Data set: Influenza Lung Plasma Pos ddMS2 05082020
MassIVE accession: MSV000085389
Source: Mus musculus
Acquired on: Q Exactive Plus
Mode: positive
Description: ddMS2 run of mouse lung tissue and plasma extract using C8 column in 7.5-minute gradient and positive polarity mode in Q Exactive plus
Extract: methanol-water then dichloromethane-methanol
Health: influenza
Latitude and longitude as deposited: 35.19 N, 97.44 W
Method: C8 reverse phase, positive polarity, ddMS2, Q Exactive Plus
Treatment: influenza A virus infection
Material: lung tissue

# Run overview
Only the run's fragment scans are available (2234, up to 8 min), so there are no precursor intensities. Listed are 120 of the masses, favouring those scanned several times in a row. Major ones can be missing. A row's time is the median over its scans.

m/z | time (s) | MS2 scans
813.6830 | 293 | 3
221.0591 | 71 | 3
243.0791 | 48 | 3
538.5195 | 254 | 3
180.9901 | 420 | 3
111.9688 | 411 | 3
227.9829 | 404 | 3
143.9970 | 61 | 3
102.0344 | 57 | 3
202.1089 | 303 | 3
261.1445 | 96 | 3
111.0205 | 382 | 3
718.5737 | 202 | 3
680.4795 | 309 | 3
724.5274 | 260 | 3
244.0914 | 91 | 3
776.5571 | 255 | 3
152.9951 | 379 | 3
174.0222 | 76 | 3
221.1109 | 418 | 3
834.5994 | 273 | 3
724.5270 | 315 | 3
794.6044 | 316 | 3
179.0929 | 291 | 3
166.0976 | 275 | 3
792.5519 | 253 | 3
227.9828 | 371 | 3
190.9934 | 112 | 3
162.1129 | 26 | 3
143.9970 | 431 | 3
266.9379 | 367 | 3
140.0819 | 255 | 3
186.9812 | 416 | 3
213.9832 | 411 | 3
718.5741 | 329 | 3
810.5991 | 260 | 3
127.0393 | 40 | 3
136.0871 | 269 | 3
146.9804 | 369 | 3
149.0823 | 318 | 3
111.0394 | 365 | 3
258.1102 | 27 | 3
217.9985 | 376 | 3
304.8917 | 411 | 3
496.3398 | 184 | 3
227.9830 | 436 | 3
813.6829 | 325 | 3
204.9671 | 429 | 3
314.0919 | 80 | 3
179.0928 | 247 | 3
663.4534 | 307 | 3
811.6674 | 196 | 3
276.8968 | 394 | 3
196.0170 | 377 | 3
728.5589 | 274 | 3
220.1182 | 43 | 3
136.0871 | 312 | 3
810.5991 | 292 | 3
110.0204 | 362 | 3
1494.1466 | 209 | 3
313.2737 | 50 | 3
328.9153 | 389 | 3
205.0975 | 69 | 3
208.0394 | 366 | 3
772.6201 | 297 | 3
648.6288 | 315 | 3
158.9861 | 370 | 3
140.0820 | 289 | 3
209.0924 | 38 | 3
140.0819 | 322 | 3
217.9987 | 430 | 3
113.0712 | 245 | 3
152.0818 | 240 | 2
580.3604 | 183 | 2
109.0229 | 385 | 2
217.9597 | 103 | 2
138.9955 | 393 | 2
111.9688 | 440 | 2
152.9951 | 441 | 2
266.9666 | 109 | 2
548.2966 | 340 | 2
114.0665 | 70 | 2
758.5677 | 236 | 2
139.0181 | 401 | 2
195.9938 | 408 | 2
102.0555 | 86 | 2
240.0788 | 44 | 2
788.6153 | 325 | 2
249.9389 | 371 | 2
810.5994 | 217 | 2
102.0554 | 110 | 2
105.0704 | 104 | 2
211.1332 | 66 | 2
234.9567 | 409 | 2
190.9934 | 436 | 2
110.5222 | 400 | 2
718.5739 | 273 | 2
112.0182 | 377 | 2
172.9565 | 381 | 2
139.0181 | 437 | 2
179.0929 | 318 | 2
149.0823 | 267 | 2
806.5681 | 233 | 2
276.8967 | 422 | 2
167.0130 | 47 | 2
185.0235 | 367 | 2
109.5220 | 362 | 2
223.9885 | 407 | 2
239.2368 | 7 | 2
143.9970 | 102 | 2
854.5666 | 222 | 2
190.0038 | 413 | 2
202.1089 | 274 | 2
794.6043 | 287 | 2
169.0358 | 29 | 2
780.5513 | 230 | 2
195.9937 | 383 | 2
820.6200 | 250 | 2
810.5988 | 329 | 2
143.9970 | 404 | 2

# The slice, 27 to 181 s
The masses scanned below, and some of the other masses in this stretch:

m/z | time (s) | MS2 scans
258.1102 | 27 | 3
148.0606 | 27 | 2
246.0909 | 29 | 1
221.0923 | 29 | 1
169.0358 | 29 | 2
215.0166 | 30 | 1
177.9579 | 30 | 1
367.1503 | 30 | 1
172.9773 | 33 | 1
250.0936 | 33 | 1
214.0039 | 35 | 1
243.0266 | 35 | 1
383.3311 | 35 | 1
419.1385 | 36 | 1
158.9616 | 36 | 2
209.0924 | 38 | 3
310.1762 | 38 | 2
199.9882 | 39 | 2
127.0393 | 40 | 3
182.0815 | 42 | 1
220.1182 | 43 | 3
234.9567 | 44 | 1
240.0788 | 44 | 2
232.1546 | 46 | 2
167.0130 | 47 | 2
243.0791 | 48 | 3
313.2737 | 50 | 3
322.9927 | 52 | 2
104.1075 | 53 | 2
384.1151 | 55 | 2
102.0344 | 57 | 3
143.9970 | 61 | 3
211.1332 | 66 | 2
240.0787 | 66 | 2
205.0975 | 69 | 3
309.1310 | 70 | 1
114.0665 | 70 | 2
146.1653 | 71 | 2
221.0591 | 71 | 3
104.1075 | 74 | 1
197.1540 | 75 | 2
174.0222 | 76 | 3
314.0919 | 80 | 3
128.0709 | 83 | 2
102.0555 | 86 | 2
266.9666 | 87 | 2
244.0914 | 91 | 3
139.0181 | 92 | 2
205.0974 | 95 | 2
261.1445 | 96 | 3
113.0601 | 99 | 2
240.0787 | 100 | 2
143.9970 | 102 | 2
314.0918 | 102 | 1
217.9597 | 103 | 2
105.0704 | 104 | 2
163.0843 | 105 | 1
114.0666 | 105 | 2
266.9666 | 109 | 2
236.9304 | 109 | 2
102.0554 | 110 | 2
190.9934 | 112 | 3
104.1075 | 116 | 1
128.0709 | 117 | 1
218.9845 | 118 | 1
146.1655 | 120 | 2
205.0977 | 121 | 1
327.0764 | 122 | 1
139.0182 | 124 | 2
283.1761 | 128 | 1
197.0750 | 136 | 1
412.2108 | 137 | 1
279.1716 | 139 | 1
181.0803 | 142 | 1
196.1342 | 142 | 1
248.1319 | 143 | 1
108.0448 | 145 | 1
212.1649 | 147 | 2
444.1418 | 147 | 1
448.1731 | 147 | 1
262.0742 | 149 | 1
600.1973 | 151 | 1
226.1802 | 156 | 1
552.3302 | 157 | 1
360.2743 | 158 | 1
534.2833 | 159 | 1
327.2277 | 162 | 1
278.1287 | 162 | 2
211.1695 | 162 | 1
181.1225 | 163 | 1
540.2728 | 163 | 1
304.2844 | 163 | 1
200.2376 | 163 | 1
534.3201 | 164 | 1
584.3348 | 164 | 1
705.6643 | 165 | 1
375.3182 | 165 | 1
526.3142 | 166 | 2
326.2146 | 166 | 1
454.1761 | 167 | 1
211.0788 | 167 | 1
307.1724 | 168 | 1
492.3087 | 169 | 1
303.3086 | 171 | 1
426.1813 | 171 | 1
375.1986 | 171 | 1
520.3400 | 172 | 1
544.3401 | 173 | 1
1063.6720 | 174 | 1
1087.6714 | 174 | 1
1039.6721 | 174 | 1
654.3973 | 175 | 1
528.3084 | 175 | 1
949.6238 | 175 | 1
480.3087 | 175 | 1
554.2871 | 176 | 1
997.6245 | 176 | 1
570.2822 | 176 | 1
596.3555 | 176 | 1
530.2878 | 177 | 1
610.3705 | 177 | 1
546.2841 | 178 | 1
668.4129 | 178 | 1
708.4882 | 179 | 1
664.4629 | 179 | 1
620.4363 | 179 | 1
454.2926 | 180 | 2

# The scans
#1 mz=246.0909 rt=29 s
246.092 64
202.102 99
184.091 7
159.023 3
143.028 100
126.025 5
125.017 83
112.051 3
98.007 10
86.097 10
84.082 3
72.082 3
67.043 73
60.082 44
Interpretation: Likely formula C9H16N3O3S ([M]+, ion C9H16N3O3S+). Estimated probability 0.81.
Peaks:
- 246.092: precursor
- 202.102: C8H16N3OS+
- 184.091: C8H14N3S+
- 143.028: C5H7N2OS+
- 125.017: C5H5N2S+
- 98.007: C4H4NS+
- 86.097: C5H12N+
- 60.082: C3H10N+
Possible structures (probability):
- 27% C[N+](C)(C)C(C(=O)[O-])C(O)c1c[nH]c(=S)[nH]1 as [M+H]+
- 21% C[N+](C)(C)C(Cc1cnc(SO)[nH]1)C(=O)O as [M]+
- 52% other

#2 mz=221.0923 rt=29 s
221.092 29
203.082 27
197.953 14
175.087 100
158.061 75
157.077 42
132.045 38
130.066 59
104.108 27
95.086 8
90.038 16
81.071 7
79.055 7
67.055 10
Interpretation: Tentatively Oxindolylalanine, NC(CC1C(=O)Nc2ccccc21)C(=O)O (C11H12N2O3, [M+H]+). Estimated probability 0.60.
Peaks:
- 221.092: precursor
- 203.082: C11H11N2O2+
- 175.087: C10H11N2O+
- 158.061: C10H8NO+
- 157.077: C10H9N2+
- 132.045: C8H6NO+
- 130.066: C9H8N+
- 95.086: C7H11+
- 81.071: C6H9+
- 79.055: C6H7+
- 67.055: C5H7+
Possible structures for C11H12N2O3 [M+H]+ (probability):
- 60% Oxindolylalanine, NC(CC1C(=O)Nc2ccccc21)C(=O)O
- 4% O=C(O)C1CC2c3ccccc3NOC2N1
- 4% 2-(3-amino-2-oxo-3,4-dihydro-1H-quinolin-4-yl)acetic acid, NC1C(=O)Nc2ccccc2C1CC(=O)O
- 3% O=C(O)C1CC2(O)c3ccccc3NC2N1
- 29% other

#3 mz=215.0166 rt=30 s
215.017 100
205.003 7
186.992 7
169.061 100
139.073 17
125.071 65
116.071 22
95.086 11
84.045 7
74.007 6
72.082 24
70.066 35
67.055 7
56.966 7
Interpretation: No confident formula. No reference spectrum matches.

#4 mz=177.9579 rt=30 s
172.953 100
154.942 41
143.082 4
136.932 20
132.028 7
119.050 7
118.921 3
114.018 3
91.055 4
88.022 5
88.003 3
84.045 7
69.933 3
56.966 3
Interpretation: Likely inorganic or metal-containing ion. Estimated probability 0.80.

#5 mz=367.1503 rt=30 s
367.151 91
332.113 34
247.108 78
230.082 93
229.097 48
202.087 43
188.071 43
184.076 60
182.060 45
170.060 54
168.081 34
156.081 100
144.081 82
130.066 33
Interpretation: The ion at 184.076 would be the monomer if this is a proton-bound dimer. Formula candidates: C17H23N2O7+ 0.92. Top candidate: [M+H]+ of C17H22N2O7. Assuming C17H23N2O7+: assigned product ions: 247.108 C13H15N2O3+, 230.082 C13H12NO3+, 202.087 C12H12NO2+, 188.071 C11H10NO2+, 184.076 C12H10NO+, 182.060 C12H8NO+, 170.060 C11H8NO+, 168.081 C12H10N+, 156.081 C11H10N+, 144.081 C10H10N+, 130.066 C9H8N+. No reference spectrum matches.

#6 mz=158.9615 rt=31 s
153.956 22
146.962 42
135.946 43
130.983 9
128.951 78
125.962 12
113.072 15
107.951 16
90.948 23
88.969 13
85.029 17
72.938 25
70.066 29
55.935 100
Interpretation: Likely salt cluster ion. Estimated probability 0.80.

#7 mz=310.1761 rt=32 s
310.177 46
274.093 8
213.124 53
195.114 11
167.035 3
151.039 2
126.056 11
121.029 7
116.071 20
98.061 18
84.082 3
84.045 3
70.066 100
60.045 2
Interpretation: [M+H]+ of C15H23N3O4; probably Pro-Pro-Pro, O=C(O)C1CCCN1C(=O)C1CCCN1C(=O)C1CCCN1 or a near isomer. Estimated probability 0.78. Class: Polypeptides.
Peaks:
- 310.177: precursor
- 213.124: C10H17N2O3+
- 195.114: C10H15N2O2+
- 126.056: C6H8NO2+
- 121.029: C7H5O2+
- 116.071: C5H10NO2+
- 98.061: C5H8NO+
- 70.066: C4H8N+

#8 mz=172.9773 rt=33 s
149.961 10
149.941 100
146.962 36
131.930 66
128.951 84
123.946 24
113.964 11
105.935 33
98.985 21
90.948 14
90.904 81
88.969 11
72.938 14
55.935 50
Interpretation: Likely inorganic or metal-containing ion. Estimated probability 0.80.

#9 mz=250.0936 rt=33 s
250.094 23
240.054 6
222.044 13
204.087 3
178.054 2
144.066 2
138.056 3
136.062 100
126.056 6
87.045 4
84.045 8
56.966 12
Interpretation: Tentative composition C10H12N5O3+. This ion alone may not settle the call. Estimated probability 0.87.
Peaks:
- 250.094: precursor
- 136.062: C5H6N5+
- 126.056: C6H8NO2+
- 87.045: C4H7O2+
- 84.045: C4H6NO+

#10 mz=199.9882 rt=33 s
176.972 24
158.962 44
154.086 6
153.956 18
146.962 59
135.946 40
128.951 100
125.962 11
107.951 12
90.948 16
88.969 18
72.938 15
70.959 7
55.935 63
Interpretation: Likely inorganic or metal-containing ion. Estimated probability 0.80.

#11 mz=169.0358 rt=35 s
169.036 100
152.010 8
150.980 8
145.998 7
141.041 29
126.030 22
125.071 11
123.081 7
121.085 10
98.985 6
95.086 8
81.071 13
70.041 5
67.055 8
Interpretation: Tentatively Uric acid, O=c1[nH]c(=O)c2[nH]c(O)nc2[nH]1 (C5H4N4O3, [M+H]+).

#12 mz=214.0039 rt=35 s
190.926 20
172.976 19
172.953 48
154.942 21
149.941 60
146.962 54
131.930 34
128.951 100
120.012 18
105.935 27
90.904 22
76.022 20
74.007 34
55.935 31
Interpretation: Likely inorganic or metal-containing ion. Estimated probability 0.80.

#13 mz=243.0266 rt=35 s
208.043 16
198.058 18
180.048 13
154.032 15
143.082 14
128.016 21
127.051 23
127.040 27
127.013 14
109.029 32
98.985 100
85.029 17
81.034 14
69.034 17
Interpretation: Tentatively Glucose 6-phosphate, O=P(O)(O)OCC1OC(O)C(O)C(O)C1O or a related isomer (C6H13O9P, [M+H-H2O]+). Estimated probability 0.50.
Peaks:
- 127.040: C6H7O3+
- 109.029: C6H5O2+
- 98.985: H4O4P+
- 85.029: C4H5O2+
- 81.034: C5H5O+
- 69.034: C4H5O+
Possible structures (probability):
- 13% Glucose 6-phosphate, O=P(O)(O)OCC1OC(O)C(O)C(O)C1O as [M+H-H2O]+
- 5% O=P1(O)OCC2OC(O)C(O)C(O)C2O1 as [M+H]+
- 82% other

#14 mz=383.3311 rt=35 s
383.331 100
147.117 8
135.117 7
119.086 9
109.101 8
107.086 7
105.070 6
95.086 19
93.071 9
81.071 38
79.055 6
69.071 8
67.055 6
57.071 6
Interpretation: Small ions: 147.117 C11H15+, 135.117 C10H15+, 119.086 C9H11+, 109.101 C8H13+, 107.086 C8H11+, 105.070 C8H9+, 95.086 C7H11+, 93.071 C7H9+, 81.071 C6H9+, 79.055 C6H7+, 69.071 C5H9+, 67.055 C5H7+, 57.071 C4H9+. No confident formula. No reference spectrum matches.

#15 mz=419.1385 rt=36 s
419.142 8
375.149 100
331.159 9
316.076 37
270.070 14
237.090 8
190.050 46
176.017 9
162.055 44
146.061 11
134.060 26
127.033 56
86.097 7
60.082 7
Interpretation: Formula candidates: C19H23N4O5S+ 0.56. Top candidate: [M+H]+ of C19H22N4O5S. Assuming C19H23N4O5S+: fragments: 375.149 C18H23N4O3S+, 316.076 C15H14N3O3S+, 270.070 C14H12N3OS+, 190.050 C10H8NO3+, 176.017 C9H6NOS+, 162.055 C9H8NO2+, 146.061 C9H8NO+, 134.060 C8H8NO+, 127.033 C5H7N2S+, 86.097 C5H12N+, 60.082 C3H10N+. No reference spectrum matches.

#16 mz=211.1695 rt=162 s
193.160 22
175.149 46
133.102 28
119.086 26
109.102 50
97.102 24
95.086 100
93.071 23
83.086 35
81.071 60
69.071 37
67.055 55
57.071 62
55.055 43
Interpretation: Likely the lipid FA 13:1;O (C13H24O3, [M+H-H2O]+). Estimated probability 0.74.
Peaks:
- 193.160: C13H21O+
- 175.149: C13H19+
- 133.102: C10H13+
- 109.102: C8H13+
- 97.102: C7H13+
- 95.086: C7H11+
- 93.071: C7H9+
- 83.086: C6H11+
- 81.071: C6H9+
- 69.071: C5H9+
- 67.055: C5H7+
- 57.071: C4H9+
- 55.055: C4H7+

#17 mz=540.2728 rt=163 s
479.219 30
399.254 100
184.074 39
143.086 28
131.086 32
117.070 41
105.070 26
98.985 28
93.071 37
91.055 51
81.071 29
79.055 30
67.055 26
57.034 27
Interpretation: Small ions: 143.086 C11H11+, 131.086 C10H11+, 117.070 C9H9+, 105.070 C8H9+, 93.071 C7H9+, 91.055 C7H7+, 81.071 C6H9+, 79.055 C6H7+, 67.055 C5H7+, 57.034 C3H5O+. Formula candidates: C32H39NNaO5+ 0.14. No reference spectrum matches.

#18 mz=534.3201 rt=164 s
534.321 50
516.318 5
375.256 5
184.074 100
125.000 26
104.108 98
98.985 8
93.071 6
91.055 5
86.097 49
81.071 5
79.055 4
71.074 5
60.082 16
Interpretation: Likely the lipid PC 18:2 (C26H48NO8P, [M+H]+). Estimated probability 0.85.
Peaks:
- 534.321: precursor
- 375.256: C23H35O4+
- 184.074: C5H15NO4P+
- 125.000: C2H6O4P+
- 104.108: C5H14NO+
- 98.985: H4O4P+
- 93.071: C7H9+
- 91.055: C7H7+
- 86.097: C5H12N+
- 81.071: C6H9+
- 79.055: C6H7+
- 60.082: C3H10N+

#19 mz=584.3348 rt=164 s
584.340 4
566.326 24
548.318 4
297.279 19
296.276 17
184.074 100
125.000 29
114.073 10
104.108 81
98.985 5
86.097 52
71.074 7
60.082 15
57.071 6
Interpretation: A weak lead: LPC 22:6;O, C30H50NO8P, [M+H]+. Estimated probability 0.58.
Peaks:
- 584.340: precursor
- 566.326: C30H49NO7P+
- 297.279: C19H37O2+
- 184.074: C5H15NO4P+
- 125.000: C2H6O4P+
- 104.108: C5H14NO+
- 98.985: H4O4P+
- 86.097: C5H12N+
- 60.082: C3H10N+
- 57.071: C4H9+

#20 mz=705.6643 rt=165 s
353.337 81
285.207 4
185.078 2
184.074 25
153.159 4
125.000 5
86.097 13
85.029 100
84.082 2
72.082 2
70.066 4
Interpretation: The ion at 353.337 would be the monomer if this is a proton-bound dimer. Small ions: 86.097 C5H12N+, 85.029 C4H5O2+. No confident formula. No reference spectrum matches.

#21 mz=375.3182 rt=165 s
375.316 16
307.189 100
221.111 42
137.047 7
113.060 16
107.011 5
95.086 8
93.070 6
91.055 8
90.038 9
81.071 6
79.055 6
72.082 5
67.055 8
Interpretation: Small ions: 137.047 C5H5N4O+, 113.060 C6H9O2+, 95.086 C7H11+, 93.070 C7H9+, 91.055 C7H7+, 81.071 C6H9+, 79.055 C6H7+, 67.055 C5H7+. No confident formula. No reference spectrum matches.

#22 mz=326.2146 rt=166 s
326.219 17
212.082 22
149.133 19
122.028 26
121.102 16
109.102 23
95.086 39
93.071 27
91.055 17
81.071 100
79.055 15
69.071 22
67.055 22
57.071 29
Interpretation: Tentatively S-farnesylcysteine, CC(C)=CCCC(C)=CCCC(C)=CCSCC(N)C(=O)O (C18H31NO2S, [M+H]+). Estimated probability 0.66.
Peaks:
- 326.219: precursor
- 149.133: C11H17+
- 122.028: C3H8NO2S+
- 121.102: C9H13+
- 109.102: C8H13+
- 95.086: C7H11+
- 93.071: C7H9+
- 91.055: C7H7+
- 81.071: C6H9+
- 79.055: C6H7+
- 69.071: C5H9+
- 67.055: C5H7+
- 57.071: C4H9+
Possible structures for C18H31NO2S [M+H]+ (probability):
- 66% S-farnesylcysteine, CC(C)=CCCC(C)=CCCC(C)=CCSCC(N)C(=O)O
- 8% CC(C)=CCCC(C)=CCCC(C)=CCNC(CS)C(=O)O
- 26% other

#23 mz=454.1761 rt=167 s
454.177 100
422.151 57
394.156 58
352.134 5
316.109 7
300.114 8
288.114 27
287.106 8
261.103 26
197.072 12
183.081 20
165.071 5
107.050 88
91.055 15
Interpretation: Likely formula C27H23N3O4 ([M+H]+, ion C27H24N3O4+). Estimated probability 0.82.
Peaks:
- 454.177: precursor
- 422.151: C26H20N3O3+
- 394.156: C25H20N3O2+
- 352.134: C24H18NO2+
- 316.109: C19H14N3O2+
- 300.114: C19H14N3O+
- 288.114: C18H14N3O+
- 261.103: C17H13N2O+
- 197.072: C12H9N2O+
- 183.081: C13H11O+
- 165.071: C13H9+
- 107.050: C7H7O+
- 91.055: C7H7+
Possible structures for C27H23N3O4 [M+H]+ (probability):
- 20% COC1(Cc2ccc(O)cc2)N=C2C(Cc3ccccc3)=NC(c3ccc(O)cc3)=CN2C1=O (in silico)
- 80% other

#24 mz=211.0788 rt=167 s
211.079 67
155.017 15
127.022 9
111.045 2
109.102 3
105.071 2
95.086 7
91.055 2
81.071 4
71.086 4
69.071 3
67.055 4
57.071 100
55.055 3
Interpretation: Tentative composition C11H15O2S+. Estimated probability 0.51.
Peaks:
- 211.079: precursor
- 155.017: C7H7O2S+
- 127.022: C6H7OS+
- 95.086: C7H11+
- 81.071: C6H9+
- 67.055: C5H7+
- 57.071: C4H9+

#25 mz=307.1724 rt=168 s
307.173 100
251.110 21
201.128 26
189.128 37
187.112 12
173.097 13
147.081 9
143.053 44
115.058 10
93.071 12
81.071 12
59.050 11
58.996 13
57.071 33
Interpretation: Neutral losses: C4H8 to 251.110. Formula candidates: C18H27O2S+ 0.85. Assuming C18H27O2S+: fragment formulas: 201.128 C14H17O+, 189.128 C13H17O+, 187.112 C13H15O+, 173.097 C12H13O+, 147.081 C10H11O+, 143.053 C7H11OS+, 115.058 C6H11S+, 93.071 C7H9+, 81.071 C6H9+, 59.050 C3H7O+, 58.996 C2H3S+, 57.071 C4H9+. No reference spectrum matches.

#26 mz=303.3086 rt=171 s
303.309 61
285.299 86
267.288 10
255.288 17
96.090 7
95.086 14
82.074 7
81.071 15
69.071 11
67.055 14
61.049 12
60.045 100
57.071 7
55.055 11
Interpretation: Tentative composition C18H40NO2+. What was isolated is the M+1 isotope of that ion. Estimated probability 0.73.

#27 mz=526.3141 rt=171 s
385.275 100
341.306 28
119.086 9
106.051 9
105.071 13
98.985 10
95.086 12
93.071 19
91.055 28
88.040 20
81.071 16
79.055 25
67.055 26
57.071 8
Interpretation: A weak lead: LPS 18:0, C24H48NO9P, [M+H]+. Estimated probability 0.68.
Peaks:
- 385.275: C18H42O6P+
- 341.306: C21H41O3+
- 119.086: C9H11+
- 106.051: C3H8NO3+
- 105.071: C8H9+
- 98.985: H4O4P+
- 95.086: C7H11+
- 93.071: C7H9+
- 91.055: C7H7+
- 88.040: C3H6NO2+
- 81.071: C6H9+
- 79.055: C6H7+
- 67.055: C5H7+
- 57.071: C4H9+

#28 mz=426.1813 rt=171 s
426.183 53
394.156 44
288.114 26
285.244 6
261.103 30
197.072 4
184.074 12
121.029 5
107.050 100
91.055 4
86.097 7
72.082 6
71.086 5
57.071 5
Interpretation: Tentative composition C26H24N3O3+. Estimated probability 0.66.
Peaks:
- 426.183: precursor
- 394.156: C25H20N3O2+
- 288.114: C18H14N3O+
- 261.103: C17H13N2O+
- 121.029: C7H5O2+
- 107.050: C7H7O+
- 86.097: C5H12N+
- 72.082: C4H10N+
- 71.086: C5H11+
- 57.071: C4H9+
Possible structures for C26H23N3O3 [M+H]+ (probability):
- 16% COC1(Cc2ccc(O)cc2)N=C2C=NC(c3ccccc3)=CN2C1c1ccc(O)cc1 (in silico)
- 84% other

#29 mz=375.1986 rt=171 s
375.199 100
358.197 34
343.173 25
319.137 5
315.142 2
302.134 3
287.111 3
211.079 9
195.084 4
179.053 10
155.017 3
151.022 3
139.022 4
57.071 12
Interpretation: Probably not a sample metabolite as such: iron adduct ion, FeC18H38NOCl+. Estimated probability 0.62.

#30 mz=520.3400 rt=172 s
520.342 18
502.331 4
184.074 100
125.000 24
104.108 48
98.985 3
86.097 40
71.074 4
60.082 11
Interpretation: Lipid: LPC 18:2 (C26H50NO7P, [M+H]+). The chain is known only by its carbons and double bonds.
Peaks:
- 520.342: precursor
- 184.074: C5H15NO4P+
- 125.000: C2H6O4P+
- 104.108: C5H14NO+
- 86.097: C5H12N+
- 60.082: C3H10N+

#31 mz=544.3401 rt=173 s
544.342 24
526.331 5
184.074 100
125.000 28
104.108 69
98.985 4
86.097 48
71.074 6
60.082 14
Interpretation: Tentative composition C26H52NNaO7P+. Estimated probability 0.89. Class: Glycerophospholipids. This ion alone may not settle the call.
Peaks:
- 544.342: precursor
- 526.331: C26H50NNaO6P+
- 104.108: C5H14NO+
- 86.097: C5H12N+
- 60.082: C3H10N+

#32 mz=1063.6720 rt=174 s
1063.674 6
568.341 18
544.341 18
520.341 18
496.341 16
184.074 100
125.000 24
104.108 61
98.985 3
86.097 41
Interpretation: Tentative composition C54H101N2O14P2+. Estimated probability 0.51.
Peaks:
- 1063.674: precursor
- 184.074: C5H15NO4P+
- 125.000: C2H6O4P+
- 104.108: C5H14NO+
- 86.097: C5H12N+

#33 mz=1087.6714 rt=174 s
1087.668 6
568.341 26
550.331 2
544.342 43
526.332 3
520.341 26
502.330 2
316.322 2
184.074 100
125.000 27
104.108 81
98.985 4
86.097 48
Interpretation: Tentative composition C56H101N2O14P2+. Estimated probability 0.59.
Peaks:
- 1087.668: precursor
- 184.074: C5H15NO4P+
- 125.000: C2H6O4P+
- 104.108: C5H14NO+
- 98.985: H4O4P+
- 86.097: C5H12N+

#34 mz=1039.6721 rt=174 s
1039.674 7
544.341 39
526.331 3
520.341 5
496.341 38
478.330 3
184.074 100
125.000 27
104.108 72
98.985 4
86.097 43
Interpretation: Comes out with scan 30, and the two masses fit one molecule, C26H50NO7P, as [M+H]+ there and [2M+H]+ here. The ion is then C52H101N2O14P2+.
Peaks:
- 1039.674: precursor
- 184.074: C5H15NO4P+
- 125.000: C2H6O4P+
- 104.108: C5H14NO+
- 86.097: C5H12N+

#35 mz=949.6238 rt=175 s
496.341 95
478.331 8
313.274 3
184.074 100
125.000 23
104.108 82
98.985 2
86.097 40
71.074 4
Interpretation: Small ions: 104.108 C5H14NO+, 86.097 C5H12N+. No confident formula. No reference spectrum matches.

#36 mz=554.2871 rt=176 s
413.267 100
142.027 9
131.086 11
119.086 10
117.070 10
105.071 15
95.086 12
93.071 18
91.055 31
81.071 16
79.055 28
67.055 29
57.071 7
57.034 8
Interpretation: Tentative composition C28H45NO8P+. This ion alone may not settle the call. Estimated probability 0.74.
Peaks:
- 142.027: C2H9NO4P+
- 131.086: C10H11+
- 119.086: C9H11+
- 117.070: C9H9+
- 105.071: C8H9+
- 95.086: C7H11+
- 93.071: C7H9+
- 91.055: C7H7+
- 81.071: C6H9+
- 79.055: C6H7+
- 67.055: C5H7+
- 57.071: C4H9+
- 57.034: C3H5O+

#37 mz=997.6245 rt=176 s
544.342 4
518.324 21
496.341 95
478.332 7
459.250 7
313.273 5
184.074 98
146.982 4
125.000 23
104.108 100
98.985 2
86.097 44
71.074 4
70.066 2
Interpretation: Small ions: 104.108 C5H14NO+, 86.097 C5H12N+. No confident formula. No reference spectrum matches.

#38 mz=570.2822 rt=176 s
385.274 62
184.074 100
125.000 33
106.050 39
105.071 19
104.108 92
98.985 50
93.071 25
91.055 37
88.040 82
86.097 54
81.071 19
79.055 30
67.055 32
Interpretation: A weak lead: LPS 22:6, C28H44NO9P, [M+H]+. Estimated probability 0.63.
Peaks:
- 184.074: C5H15NO4P+
- 125.000: C2H6O4P+
- 106.050: C3H8NO3+
- 105.071: C8H9+
- 104.108: C5H14NO+
- 98.985: H4O4P+
- 93.071: C7H9+
- 91.055: C7H7+
- 88.040: C3H6NO2+
- 86.097: C5H12N+
- 81.071: C6H9+
- 79.055: C6H7+
- 67.055: C5H7+

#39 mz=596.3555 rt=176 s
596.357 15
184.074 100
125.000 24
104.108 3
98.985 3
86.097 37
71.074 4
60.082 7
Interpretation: Likely the lipid PC 20:1;O2 (C28H54NO10P, [M+H]+). Estimated probability 0.78.
Peaks:
- 596.357: precursor
- 184.074: C5H15NO4P+
- 125.000: C2H6O4P+
- 86.097: C5H12N+
- 60.082: C3H10N+

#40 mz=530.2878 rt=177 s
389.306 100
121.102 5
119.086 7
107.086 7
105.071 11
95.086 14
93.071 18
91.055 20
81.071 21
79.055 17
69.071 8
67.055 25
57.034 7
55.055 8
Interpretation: Tentative composition C26H45NO8P+. Estimated probability 0.60.
Peaks:
- 389.306: C25H41O3+
- 121.102: C9H13+
- 119.086: C9H11+
- 107.086: C8H11+
- 105.071: C8H9+
- 95.086: C7H11+
- 93.071: C7H9+
- 91.055: C7H7+
- 81.071: C6H9+
- 79.055: C6H7+
- 69.071: C5H9+
- 67.055: C5H7+
- 57.034: C3H5O+
- 55.055: C4H7+

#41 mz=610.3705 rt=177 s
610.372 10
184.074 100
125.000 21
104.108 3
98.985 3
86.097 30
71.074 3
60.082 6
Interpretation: A weak lead: PC 21:1;O2, C29H56NO10P, [M+H]+. Estimated probability 0.97.
Peaks:
- 610.372: precursor
- 184.074: C5H15NO4P+
- 125.000: C2H6O4P+
- 86.097: C5H12N+
- 60.082: C3H10N+

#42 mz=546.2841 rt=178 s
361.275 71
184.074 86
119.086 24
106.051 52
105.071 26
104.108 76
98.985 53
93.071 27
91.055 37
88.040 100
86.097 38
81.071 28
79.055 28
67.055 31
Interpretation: Likely the lipid LPS 20:4 (C26H44NO9P, [M+H]+). Estimated probability 0.88.
Peaks:
- 361.275: C23H37O3+
- 184.074: C5H15NO4P+
- 119.086: C9H11+
- 106.051: C3H8NO3+
- 105.071: C8H9+
- 104.108: C5H14NO+
- 98.985: H4O4P+
- 93.071: C7H9+
- 91.055: C7H7+
- 88.040: C3H6NO2+
- 86.097: C5H12N+
- 81.071: C6H9+
- 79.055: C6H7+
- 67.055: C5H7+

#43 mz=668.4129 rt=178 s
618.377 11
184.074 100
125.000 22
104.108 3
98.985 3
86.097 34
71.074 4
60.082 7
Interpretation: Small ions: 86.097 C5H12N+, 60.082 C3H10N+. No confident formula. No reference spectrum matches.

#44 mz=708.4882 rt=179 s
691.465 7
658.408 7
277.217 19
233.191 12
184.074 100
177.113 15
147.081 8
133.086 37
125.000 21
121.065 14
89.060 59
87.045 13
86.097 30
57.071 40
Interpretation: Small ions: 121.065 C8H9O+, 89.060 C4H9O2+, 87.045 C4H7O2+, 86.097 C5H12N+, 57.071 C4H9+. No confident formula. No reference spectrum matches.

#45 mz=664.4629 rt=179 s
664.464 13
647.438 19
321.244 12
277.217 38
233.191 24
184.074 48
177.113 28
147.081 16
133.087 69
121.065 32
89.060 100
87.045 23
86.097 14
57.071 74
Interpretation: Formula candidates: C34H66NO11+ 0.88. Assuming C34H66NO11+: assigned ions: 321.244 C20H33O3+, 277.217 C18H29O2+, 233.191 C16H25O+, 177.113 C8H17O4+, 147.081 C10H11O+, 133.087 C6H13O3+, 121.065 C8H9O+, 89.060 C4H9O2+, 87.045 C4H7O2+, 57.071 C4H9+. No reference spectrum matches.

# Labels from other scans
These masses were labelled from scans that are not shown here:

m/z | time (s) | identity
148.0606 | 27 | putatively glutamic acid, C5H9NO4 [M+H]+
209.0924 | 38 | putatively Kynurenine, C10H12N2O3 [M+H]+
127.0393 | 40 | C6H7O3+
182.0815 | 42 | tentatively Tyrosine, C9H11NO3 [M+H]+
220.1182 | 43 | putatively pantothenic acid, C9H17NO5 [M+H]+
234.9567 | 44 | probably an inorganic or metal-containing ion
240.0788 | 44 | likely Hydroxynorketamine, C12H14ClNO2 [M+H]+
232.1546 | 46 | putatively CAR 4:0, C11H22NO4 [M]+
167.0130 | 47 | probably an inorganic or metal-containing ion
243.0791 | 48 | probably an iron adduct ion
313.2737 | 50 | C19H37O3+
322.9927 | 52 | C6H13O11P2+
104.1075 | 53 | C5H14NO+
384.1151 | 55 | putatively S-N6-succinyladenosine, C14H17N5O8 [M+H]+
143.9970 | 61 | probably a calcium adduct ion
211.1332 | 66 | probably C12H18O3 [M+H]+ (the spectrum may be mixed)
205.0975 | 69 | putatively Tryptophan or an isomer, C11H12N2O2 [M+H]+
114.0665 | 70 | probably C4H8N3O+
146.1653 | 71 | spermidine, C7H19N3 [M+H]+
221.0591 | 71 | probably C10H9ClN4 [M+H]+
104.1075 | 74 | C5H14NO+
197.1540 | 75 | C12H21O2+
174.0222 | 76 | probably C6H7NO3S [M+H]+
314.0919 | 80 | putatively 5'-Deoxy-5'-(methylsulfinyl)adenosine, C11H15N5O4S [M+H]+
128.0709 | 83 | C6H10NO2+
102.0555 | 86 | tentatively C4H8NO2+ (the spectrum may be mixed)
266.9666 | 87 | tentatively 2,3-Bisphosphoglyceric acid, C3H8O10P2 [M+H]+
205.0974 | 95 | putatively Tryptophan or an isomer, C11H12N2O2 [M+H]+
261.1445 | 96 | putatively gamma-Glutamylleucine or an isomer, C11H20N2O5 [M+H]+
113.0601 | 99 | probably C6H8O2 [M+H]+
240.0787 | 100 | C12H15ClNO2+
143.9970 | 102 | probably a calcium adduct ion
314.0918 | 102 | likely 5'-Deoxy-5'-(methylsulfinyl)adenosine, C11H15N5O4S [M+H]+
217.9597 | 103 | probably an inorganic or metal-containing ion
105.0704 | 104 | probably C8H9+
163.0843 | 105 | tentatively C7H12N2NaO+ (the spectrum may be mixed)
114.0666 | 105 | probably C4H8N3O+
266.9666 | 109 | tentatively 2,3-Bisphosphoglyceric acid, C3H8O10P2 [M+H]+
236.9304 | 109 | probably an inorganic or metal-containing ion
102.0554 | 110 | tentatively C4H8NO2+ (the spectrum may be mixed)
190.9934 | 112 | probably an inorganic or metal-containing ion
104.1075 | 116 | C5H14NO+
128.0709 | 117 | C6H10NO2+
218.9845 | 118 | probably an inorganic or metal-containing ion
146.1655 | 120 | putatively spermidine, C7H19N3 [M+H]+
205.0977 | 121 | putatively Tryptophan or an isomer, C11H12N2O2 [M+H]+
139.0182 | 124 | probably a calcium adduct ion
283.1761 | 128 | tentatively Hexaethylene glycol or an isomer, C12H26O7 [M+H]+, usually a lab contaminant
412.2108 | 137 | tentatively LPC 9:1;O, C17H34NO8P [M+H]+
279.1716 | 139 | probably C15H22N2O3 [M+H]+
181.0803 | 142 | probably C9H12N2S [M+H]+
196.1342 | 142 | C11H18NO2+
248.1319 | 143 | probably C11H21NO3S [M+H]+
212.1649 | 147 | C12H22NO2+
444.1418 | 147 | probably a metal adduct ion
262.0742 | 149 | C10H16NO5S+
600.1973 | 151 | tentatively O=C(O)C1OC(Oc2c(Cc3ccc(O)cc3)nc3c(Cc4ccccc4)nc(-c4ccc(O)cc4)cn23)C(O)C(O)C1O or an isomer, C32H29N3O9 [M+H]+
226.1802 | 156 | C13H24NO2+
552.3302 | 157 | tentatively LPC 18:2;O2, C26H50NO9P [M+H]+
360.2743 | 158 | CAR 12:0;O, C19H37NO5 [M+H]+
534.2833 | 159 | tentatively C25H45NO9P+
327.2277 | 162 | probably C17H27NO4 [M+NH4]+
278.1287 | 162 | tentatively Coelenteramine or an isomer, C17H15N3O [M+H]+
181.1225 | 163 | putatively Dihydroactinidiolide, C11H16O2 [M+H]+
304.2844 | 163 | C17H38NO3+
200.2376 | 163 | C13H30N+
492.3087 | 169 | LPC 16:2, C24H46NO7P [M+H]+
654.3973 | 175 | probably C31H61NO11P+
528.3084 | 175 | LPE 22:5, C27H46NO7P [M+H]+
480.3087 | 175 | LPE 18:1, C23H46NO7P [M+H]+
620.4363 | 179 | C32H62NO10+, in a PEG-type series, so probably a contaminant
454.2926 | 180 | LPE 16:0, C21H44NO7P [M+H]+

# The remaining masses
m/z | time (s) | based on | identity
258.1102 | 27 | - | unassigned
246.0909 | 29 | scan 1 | probably C9H16N3O3S [M]+
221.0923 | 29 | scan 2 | tentatively Oxindolylalanine, C11H12N2O3 [M+H]+
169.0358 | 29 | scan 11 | tentatively Uric acid, C5H4N4O3 [M+H]+
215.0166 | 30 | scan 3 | unassigned
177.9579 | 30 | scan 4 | probably an inorganic or metal-containing ion
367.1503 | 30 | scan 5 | unassigned
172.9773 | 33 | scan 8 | probably an inorganic or metal-containing ion
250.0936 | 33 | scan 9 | tentatively C10H12N5O3+
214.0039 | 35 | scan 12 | probably an inorganic or metal-containing ion
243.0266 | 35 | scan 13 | tentatively Glucose 6-phosphate or an isomer, C6H13O9P [M+H-H2O]+
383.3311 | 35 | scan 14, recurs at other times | unassigned (perhaps background, or a peak's tail)
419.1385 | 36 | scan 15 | unassigned
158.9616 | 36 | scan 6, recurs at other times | probably a salt cluster ion (perhaps background, or a peak's tail)
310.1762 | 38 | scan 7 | likely Pro-Pro-Pro or an isomer, C15H23N3O4 [M+H]+
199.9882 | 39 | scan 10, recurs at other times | probably an inorganic or metal-containing ion (perhaps background, or a peak's tail)
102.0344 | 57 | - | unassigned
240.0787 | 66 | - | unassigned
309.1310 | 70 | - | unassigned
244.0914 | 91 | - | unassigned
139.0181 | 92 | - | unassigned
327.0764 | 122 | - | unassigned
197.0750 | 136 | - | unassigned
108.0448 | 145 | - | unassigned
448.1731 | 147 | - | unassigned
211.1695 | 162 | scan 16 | likely FA 13:1;O, C13H24O3 [M+H-H2O]+
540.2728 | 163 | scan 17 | unassigned
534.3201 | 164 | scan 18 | likely PC 18:2, C26H48NO8P [M+H]+
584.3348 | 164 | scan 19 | tentatively LPC 22:6;O, C30H50NO8P [M+H]+
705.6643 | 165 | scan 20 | unassigned
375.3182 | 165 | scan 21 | unassigned
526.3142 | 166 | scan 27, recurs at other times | tentatively LPS 18:0, C24H48NO9P [M+H]+ (perhaps background, or a peak's tail)
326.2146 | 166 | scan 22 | tentatively S-farnesylcysteine, C18H31NO2S [M+H]+
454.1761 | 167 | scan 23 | probably C27H23N3O4 [M+H]+
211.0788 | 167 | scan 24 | tentatively C11H15O2S+
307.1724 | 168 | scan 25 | unassigned
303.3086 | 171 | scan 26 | perhaps an isotope peak of C18H40NO2+
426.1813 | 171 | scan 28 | tentatively C26H24N3O3+
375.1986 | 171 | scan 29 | probably an iron adduct ion
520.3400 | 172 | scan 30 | LPC 18:2, C26H50NO7P [M+H]+
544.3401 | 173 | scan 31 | tentatively C26H52NNaO7P+
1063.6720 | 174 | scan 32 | tentatively C54H101N2O14P2+
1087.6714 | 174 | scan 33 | tentatively C56H101N2O14P2+
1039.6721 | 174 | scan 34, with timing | probably [2M+H]+ of the molecule that gives 520.3400 (LPC 18:2)
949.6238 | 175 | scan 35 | unassigned
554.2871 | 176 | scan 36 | tentatively C28H45NO8P+
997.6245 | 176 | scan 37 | unassigned
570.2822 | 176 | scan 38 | tentatively LPS 22:6, C28H44NO9P [M+H]+
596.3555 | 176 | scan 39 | likely PC 20:1;O2, C28H54NO10P [M+H]+
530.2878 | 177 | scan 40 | tentatively C26H45NO8P+
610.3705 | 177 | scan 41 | tentatively PC 21:1;O2, C29H56NO10P [M+H]+
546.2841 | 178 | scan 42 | likely LPS 20:4, C26H44NO9P [M+H]+
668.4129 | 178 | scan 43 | unassigned
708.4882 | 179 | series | likely a PEG-type polymer or detergent, one of a series with steps of C2H4O
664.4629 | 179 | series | likely a PEG-type polymer or detergent, one of a series with steps of C2H4O

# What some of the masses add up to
- At 172 s, 2 masses probably come from one molecule, LPC 18:2 (C26H50NO7P): 520.3400 [M+H]+ and 1039.6721 [2M+H]+.